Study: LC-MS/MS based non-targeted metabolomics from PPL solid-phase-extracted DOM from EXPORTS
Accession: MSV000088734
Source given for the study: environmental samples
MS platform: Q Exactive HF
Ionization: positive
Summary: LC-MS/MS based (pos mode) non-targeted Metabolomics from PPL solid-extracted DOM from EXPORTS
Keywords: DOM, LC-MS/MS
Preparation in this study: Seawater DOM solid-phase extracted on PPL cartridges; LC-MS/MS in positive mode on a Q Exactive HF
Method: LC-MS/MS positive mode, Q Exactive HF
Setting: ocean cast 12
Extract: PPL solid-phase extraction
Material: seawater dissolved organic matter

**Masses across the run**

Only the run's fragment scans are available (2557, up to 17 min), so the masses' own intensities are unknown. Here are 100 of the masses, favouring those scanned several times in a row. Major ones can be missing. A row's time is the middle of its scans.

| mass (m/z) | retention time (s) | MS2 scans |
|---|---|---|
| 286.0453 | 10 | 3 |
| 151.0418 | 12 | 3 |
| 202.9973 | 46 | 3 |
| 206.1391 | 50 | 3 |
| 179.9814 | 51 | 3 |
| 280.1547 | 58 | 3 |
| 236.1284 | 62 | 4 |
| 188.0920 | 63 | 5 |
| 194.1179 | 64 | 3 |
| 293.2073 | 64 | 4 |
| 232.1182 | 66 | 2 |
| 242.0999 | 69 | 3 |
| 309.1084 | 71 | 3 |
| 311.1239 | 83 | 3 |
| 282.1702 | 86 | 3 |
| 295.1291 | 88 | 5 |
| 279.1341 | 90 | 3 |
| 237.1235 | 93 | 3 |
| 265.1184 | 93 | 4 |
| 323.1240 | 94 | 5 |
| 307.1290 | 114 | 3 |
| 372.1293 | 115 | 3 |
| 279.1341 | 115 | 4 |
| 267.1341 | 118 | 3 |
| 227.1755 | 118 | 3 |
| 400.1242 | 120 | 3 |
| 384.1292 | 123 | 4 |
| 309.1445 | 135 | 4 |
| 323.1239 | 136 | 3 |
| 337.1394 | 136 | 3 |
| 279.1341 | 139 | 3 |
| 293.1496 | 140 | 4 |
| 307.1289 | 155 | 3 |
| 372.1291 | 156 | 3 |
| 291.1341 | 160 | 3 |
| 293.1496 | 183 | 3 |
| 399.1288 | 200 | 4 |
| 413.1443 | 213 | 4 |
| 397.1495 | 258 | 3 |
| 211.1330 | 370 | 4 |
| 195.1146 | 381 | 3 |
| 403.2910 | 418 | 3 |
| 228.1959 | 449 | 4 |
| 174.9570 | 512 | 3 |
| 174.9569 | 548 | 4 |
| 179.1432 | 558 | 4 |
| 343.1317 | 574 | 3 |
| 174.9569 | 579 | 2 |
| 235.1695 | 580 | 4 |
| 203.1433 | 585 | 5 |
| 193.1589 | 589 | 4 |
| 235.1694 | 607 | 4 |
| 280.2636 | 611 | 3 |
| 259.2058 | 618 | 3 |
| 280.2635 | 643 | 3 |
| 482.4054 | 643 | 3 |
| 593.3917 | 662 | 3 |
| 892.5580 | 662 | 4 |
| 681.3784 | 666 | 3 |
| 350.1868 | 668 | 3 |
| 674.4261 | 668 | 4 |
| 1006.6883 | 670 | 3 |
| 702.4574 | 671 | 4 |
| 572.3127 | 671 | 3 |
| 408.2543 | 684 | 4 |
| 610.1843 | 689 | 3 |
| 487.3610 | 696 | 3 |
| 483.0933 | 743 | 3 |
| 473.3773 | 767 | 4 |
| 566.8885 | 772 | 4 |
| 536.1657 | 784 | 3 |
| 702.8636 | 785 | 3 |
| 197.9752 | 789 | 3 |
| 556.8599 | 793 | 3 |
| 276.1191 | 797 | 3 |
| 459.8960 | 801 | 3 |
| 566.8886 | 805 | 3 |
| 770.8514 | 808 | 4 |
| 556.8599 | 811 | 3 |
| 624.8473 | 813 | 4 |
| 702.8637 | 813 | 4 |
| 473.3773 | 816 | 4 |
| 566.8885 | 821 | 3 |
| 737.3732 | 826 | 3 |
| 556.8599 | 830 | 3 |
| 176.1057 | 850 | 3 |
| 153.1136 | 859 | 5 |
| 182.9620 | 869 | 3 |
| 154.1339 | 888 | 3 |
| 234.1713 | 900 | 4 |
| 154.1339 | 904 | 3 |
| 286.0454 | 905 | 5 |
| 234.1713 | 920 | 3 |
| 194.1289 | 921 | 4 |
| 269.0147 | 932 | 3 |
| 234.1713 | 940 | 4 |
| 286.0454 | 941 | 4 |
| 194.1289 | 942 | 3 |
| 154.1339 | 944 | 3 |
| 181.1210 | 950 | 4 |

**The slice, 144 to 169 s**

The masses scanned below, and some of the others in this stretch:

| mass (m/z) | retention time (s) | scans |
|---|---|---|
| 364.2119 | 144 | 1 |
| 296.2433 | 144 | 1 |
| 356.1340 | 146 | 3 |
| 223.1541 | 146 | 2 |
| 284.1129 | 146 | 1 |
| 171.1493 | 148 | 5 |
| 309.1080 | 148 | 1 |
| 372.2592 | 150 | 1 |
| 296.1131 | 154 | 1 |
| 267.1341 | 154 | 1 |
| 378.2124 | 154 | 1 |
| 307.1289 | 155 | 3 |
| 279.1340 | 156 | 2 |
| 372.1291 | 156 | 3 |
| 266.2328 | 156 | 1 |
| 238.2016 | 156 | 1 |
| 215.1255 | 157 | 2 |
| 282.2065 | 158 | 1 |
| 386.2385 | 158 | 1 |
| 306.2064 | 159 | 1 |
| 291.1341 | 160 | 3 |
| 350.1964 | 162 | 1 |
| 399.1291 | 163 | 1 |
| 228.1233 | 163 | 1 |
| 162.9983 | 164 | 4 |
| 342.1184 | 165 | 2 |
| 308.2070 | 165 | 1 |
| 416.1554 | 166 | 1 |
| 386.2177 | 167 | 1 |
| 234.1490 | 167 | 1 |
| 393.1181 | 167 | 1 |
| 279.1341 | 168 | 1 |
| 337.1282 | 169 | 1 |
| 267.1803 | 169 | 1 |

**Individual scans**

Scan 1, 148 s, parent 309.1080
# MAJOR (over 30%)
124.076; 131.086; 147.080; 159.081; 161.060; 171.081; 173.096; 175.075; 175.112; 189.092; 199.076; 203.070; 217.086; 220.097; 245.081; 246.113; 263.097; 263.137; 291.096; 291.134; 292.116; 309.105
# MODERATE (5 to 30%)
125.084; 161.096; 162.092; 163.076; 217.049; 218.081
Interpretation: Ion C14H17N2O6+, likely [M+H]+ of C14H16N2O6; structure open. A better scan would help confirm this.
Annotated peaks:
- 124.076: C7H10NO+
- 131.086: C10H11+
- 147.080: C10H11O+
- 159.081: C11H11O+
- 161.060: C10H9O2+
- 161.096: C11H13O+
- 162.092: C10H12NO+
- 163.076: C10H11O2+
- 171.081: C12H11O+
- 173.096: C12H13O+
- 175.075: C11H11O2+
- 175.112: C12H15O+
- 189.092: C12H13O2+
- 199.076: C13H11O2+
- 203.070: C12H11O3+
- 217.086: C13H13O3+ loss of CH4N2O3
- 220.097: C12H14NO3+ loss of C2H3NO3

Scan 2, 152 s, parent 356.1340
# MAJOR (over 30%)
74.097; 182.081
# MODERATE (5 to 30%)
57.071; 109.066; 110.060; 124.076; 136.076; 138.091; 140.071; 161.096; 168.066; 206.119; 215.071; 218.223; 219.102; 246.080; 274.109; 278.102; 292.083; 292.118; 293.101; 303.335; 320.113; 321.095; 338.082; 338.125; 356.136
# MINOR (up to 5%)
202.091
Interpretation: Best ion formula, uncertain: C16H22NO8+.
Annotated peaks:
- 57.071: C4H9+
- 74.097: C4H12N+
- 109.066: C7H9O+
- 110.060: C6H8NO+
- 124.076: C7H10NO+
- 136.076: C8H10NO+
- 138.091: C8H12NO+
- 140.071: C7H10NO2+
- 168.066: C8H10NO3+
- 182.081: C9H12NO3+
- 215.071: C13H11O3+
- 219.102: C13H15O3+
- 274.109: C15H16NO4+
- 292.083: C14H14NO6+
- 292.118: C15H18NO5+ loss of CH2O2 + H2O
- 320.113: C16H18NO6+ loss of 2 H2O
- 338.125: C16H20NO7+ loss of H2O
- 356.136: precursor

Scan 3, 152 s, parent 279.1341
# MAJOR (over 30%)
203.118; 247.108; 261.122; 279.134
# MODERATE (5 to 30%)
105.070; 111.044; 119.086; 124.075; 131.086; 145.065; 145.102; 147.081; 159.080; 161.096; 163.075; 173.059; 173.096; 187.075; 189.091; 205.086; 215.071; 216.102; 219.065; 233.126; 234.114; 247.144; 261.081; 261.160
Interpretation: Best ion formula, uncertain: C14H19N2O4+.
Annotated peaks:
- 105.070: C8H9+
- 111.044: C6H7O2+
- 119.086: C9H11+
- 124.075: C7H10NO+
- 131.086: C10H11+
- 145.065: C10H9O+
- 145.102: C11H13+
- 147.081: C10H11O+
- 159.080: C11H11O+
- 161.096: C11H13O+
- 173.096: C12H13O+
- 187.075: C12H11O2+ loss of C2H8N2O2
- 189.091: C12H13O2+ loss of C2H6N2O2
- 203.118: C12H15N2O+ loss of C2H4O3
- 205.086: C12H13O3+ loss of C2H6N2O
- 215.071: C13H11O3+
- 219.065: C12H11O4+ loss of C2H8N2
- 234.114: C13H16NO3+ loss of CH3NO
- 247.108: C13H15N2O3+ loss of CH4O
- 279.134: precursor

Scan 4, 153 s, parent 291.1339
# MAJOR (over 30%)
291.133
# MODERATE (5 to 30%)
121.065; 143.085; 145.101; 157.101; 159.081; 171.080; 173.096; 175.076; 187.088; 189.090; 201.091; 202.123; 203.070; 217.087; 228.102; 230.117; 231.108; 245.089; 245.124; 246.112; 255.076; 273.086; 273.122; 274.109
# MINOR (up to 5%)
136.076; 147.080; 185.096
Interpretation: Best ion formula, uncertain: C15H19N2O4+.
Annotated peaks:
- 121.065: C8H9O+
- 136.076: C8H10NO+
- 143.085: C11H11+
- 145.101: C11H13+
- 147.080: C10H11O+
- 157.101: C12H13+
- 159.081: C11H11O+
- 171.080: C12H11O+
- 175.076: C11H11O2+
- 185.096: C13H13O+
- 187.088: C11H11N2O+
- 201.091: C13H13O2+ loss of C2H6N2O2
- 202.123: C13H16NO+ loss of C2H3NO3
- 217.087: C13H13O3+ loss of C2H6N2O
- 228.102: C14H14NO2+ loss of CH5NO2
- 274.109: C15H16NO4+ loss of NH3
- 291.133: precursor

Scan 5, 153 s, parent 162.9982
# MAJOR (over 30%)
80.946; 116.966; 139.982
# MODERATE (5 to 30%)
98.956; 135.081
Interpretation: Reads as inorganic or metal-containing ion. A better scan would help confirm this.

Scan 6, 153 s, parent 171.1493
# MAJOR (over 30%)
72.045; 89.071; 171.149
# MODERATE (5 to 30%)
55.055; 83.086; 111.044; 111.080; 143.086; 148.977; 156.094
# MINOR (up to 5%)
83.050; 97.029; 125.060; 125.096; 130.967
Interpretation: Ion C9H19N2O+, likely [M+H]+ of C9H18N2O; structure open.
Annotated peaks:
- 55.055: C4H7+
- 72.045: C3H6NO+ loss of C6H13N
- 83.050: C5H7O+ loss of C4H12N2
- 83.086: C6H11+ loss of C3H8N2O
- 89.071: C3H9N2O+ loss of C6H10
- 111.080: C7H11O+ loss of C2H8N2
- 125.096: C8H13O+ loss of CH6N2
- 171.149: precursor
Possible structures for C9H18N2O [M+H]+ (probability):
- 3-Cyclohexyl-1,1-dimethylurea, CN(C)C(=O)NC1CCCCC1, p=14%
- none of these, p=86%

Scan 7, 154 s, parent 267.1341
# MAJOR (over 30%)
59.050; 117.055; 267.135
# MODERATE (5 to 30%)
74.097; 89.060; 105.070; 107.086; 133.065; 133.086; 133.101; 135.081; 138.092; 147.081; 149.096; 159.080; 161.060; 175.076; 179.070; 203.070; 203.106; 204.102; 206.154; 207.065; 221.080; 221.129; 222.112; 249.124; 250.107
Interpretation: Best ion formula, uncertain: C13H19N2O4+.
Annotated peaks:
- 59.050: C3H7O+
- 74.097: C4H12N+
- 89.060: C4H9O2+
- 105.070: C8H9+
- 107.086: C8H11+
- 117.055: C5H9O3+
- 133.065: C9H9O+
- 133.086: C6H13O3+
- 135.081: C9H11O+
- 138.092: C8H12NO+
- 147.081: C10H11O+
- 149.096: C10H13O+
- 159.080: C11H11O+
- 161.060: C10H9O2+
- 175.076: C11H11O2+ loss of C2H8N2O2
- 204.102: C12H14NO2+ loss of CH5NO2
- 207.065: C11H11O4+ loss of C2H8N2
- 221.129: C12H17N2O2+ loss of CH2O2
- 249.124: C13H17N2O3+ loss of H2O
- 267.135: precursor

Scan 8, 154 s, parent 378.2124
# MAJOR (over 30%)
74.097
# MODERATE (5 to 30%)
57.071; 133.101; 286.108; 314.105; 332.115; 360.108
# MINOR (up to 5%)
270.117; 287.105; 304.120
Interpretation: Small ions: 74.097 C4H12N+. Candidate ion formulas, none certain: C17H32NO8+ 0.08. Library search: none.

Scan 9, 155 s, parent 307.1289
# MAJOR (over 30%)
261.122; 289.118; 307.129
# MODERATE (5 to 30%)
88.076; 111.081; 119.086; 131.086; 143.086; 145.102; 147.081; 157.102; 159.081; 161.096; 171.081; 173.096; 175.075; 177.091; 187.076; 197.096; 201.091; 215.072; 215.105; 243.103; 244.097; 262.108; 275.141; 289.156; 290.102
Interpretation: Best ion formula, uncertain: C15H19N2O5+.
Annotated peaks:
- 88.076: C4H10NO+
- 111.081: C7H11O+
- 119.086: C9H11+
- 131.086: C10H11+
- 143.086: C11H11+
- 145.102: C11H13+
- 147.081: C10H11O+
- 157.102: C12H13+
- 159.081: C11H11O+
- 161.096: C11H13O+
- 171.081: C12H11O+
- 173.096: C12H13O+
- 175.075: C11H11O2+
- 177.091: C11H13O2+
- 187.076: C12H11O2+
- 201.091: C13H13O2+
- 244.097: C14H14NO3+ loss of CH5NO2
- 262.108: C14H16NO4+ loss of CH3NO
- 307.129: precursor
Possible structures for C15H18N2O5 [M+H]+ (probability):
- COc1ccc(CCN2C(=O)NC(CCC(=O)O)C2=O)cc1, p=19%
- none of these, p=81%

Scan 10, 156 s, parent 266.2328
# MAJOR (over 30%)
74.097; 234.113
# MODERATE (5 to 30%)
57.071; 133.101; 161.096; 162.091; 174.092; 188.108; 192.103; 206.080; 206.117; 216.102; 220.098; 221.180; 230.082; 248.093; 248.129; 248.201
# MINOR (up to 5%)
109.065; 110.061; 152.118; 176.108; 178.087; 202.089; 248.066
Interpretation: Best ion formula, uncertain: C13H32NO4+. This spectrum alone may not be enough to confirm it.

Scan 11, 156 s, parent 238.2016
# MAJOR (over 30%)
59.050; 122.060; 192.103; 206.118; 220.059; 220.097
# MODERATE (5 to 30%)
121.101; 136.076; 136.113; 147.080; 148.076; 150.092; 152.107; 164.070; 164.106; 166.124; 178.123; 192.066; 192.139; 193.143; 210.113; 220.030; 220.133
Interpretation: Best ion formula, uncertain: C11H28NO4+. This spectrum alone may not be enough to confirm it.

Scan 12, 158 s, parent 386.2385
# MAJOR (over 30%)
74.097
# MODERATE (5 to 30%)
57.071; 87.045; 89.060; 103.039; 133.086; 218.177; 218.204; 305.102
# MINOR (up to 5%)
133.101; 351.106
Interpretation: Best ion formula, uncertain: C16H36NO9+.
Annotated peaks:
- 57.071: C4H9+
- 87.045: C4H7O2+
- 89.060: C4H9O2+
- 103.039: C4H7O3+
- 133.086: C6H13O3+
- 133.101: C10H13+

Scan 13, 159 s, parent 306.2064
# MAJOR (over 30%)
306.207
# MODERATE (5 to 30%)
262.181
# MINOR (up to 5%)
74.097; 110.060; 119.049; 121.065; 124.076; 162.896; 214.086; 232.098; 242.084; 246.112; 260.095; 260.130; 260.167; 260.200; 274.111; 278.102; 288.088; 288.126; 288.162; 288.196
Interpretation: Composition C18H28NO3+; not identified further.

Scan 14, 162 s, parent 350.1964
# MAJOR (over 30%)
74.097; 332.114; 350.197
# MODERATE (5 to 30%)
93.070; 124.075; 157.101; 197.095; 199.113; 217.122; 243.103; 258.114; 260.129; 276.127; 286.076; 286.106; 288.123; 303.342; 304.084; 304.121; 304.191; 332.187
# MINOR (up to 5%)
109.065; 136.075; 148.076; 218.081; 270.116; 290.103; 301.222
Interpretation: Best ion formula, uncertain: C19H28NO5+.

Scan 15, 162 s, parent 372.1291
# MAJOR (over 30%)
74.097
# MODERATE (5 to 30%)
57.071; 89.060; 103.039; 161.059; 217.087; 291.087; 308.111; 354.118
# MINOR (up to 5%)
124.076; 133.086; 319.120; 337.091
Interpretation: Composition C16H22NO9+; not identified further. A better scan would help confirm this.
Annotated peaks:
- 57.071: C4H9+
- 89.060: C4H9O2+
- 103.039: C4H7O3+
- 133.086: C6H13O3+
- 161.059: C10H9O2+
- 217.087: C13H13O3+
- 291.087: C15H15O6+

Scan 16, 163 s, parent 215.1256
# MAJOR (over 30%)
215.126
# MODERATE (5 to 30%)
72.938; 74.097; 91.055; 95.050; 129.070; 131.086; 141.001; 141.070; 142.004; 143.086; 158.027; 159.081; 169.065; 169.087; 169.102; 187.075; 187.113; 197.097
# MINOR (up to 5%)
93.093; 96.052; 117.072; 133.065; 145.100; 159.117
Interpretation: Best ion formula, uncertain: C9H20NaO4+. Another ion of the same compound would help confirm this.

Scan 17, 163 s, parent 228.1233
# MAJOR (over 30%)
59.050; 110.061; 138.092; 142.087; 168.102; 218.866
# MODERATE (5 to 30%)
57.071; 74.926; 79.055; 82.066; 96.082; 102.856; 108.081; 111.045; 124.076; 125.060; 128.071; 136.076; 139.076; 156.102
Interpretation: Best ion formula, uncertain: C11H18NO4+.
Annotated peaks:
- 57.071: C4H9+
- 59.050: C3H7O+
- 79.055: C6H7+
- 82.066: C5H8N+
- 96.082: C6H10N+
- 108.081: C7H10N+
- 110.061: C6H8NO+
- 111.045: C6H7O2+
- 124.076: C7H10NO+
- 125.060: C7H9O2+
- 128.071: C6H10NO2+
- 136.076: C8H10NO+ loss of C3H8O3
- 138.092: C8H12NO+ loss of C3H6O3
- 139.076: C8H11O2+ loss of C3H7NO2
- 142.087: C7H12NO2+ loss of C4H6O2
- 156.102: C8H14NO2+ loss of C3H4O2
- 168.102: C9H14NO2+ loss of C2H4O2

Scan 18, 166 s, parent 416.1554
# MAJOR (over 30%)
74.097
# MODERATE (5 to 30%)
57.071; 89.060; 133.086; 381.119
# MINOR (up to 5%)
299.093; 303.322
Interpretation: Best ion formula, uncertain: C18H26NO10+. A better scan would help confirm this.
Annotated peaks:
- 57.071: C4H9+
- 89.060: C4H9O2+
- 133.086: C6H13O3+
- 299.093: C17H15O5+
- 381.119: C18H21O9+ loss of H2O + NH3

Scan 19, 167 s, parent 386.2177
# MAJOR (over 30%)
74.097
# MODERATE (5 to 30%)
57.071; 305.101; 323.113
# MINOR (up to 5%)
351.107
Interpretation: Small ions: 74.097 C4H12N+. Candidate ion formulas, none certain: C19H32NO7+ 0.33. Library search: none.

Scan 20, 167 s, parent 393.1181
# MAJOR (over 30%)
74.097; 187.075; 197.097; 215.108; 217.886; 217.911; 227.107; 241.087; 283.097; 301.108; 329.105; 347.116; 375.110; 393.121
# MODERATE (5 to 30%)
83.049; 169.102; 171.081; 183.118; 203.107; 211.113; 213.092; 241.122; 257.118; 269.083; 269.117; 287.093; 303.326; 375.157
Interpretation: Best ion formula, uncertain: C19H21O9+.
Annotated peaks:
- 83.049: C5H7O+
- 169.102: C13H13+
- 171.081: C12H11O+
- 183.118: C14H15+
- 187.075: C12H11O2+
- 197.097: C14H13O+
- 203.107: C13H15O2+
- 211.113: C15H15O+
- 213.092: C14H13O2+
- 215.108: C14H15O2+
- 227.107: C15H15O2+
- 241.087: C15H13O3+
- 257.118: C16H17O3+
- 283.097: C17H15O4+
- 287.093: C16H15O5+
- 301.108: C17H17O5+ loss of C2H4O4
- 393.121: precursor

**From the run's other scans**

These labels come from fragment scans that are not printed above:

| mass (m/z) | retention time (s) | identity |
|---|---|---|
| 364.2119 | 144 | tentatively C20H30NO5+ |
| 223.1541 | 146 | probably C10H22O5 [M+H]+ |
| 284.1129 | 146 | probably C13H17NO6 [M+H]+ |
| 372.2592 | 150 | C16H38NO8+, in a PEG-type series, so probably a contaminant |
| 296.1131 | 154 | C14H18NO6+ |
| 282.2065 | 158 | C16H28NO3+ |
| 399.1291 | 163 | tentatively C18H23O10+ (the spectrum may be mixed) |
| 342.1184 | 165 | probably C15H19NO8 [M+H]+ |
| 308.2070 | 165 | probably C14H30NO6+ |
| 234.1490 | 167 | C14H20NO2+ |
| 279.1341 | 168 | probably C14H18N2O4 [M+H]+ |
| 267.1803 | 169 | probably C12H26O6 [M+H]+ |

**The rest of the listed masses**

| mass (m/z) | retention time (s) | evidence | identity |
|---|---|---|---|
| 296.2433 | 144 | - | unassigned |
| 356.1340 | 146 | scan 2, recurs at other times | tentatively C16H22NO8+ (perhaps background, or a peak's tail) |
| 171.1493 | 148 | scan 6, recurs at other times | probably C9H18N2O [M+H]+ (perhaps background, or a peak's tail) |
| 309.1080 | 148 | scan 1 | probably C14H16N2O6 [M+H]+ |
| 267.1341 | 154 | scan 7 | tentatively C13H19N2O4+ |
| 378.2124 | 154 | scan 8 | unassigned |
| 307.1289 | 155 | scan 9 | tentatively C15H19N2O5+ |
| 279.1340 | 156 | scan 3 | tentatively C14H19N2O4+ |
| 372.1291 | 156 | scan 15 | probably C16H22NO9+ |
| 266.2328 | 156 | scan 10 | tentatively C13H32NO4+ |
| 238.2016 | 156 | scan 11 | tentatively C11H28NO4+ |
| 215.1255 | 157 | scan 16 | tentatively C9H20NaO4+ |
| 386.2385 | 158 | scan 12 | tentatively C16H36NO9+ |
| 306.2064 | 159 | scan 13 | probably C18H28NO3+ |
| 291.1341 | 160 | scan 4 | tentatively C15H19N2O4+ |
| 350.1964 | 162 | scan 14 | tentatively C19H28NO5+ |
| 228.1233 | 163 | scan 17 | tentatively C11H18NO4+ |
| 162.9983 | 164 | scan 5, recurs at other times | probably an inorganic or metal-containing ion (perhaps background, or a peak's tail) |
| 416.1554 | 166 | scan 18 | tentatively C18H26NO10+ |
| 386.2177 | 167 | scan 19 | unassigned |
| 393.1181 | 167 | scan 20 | tentatively C19H21O9+ |
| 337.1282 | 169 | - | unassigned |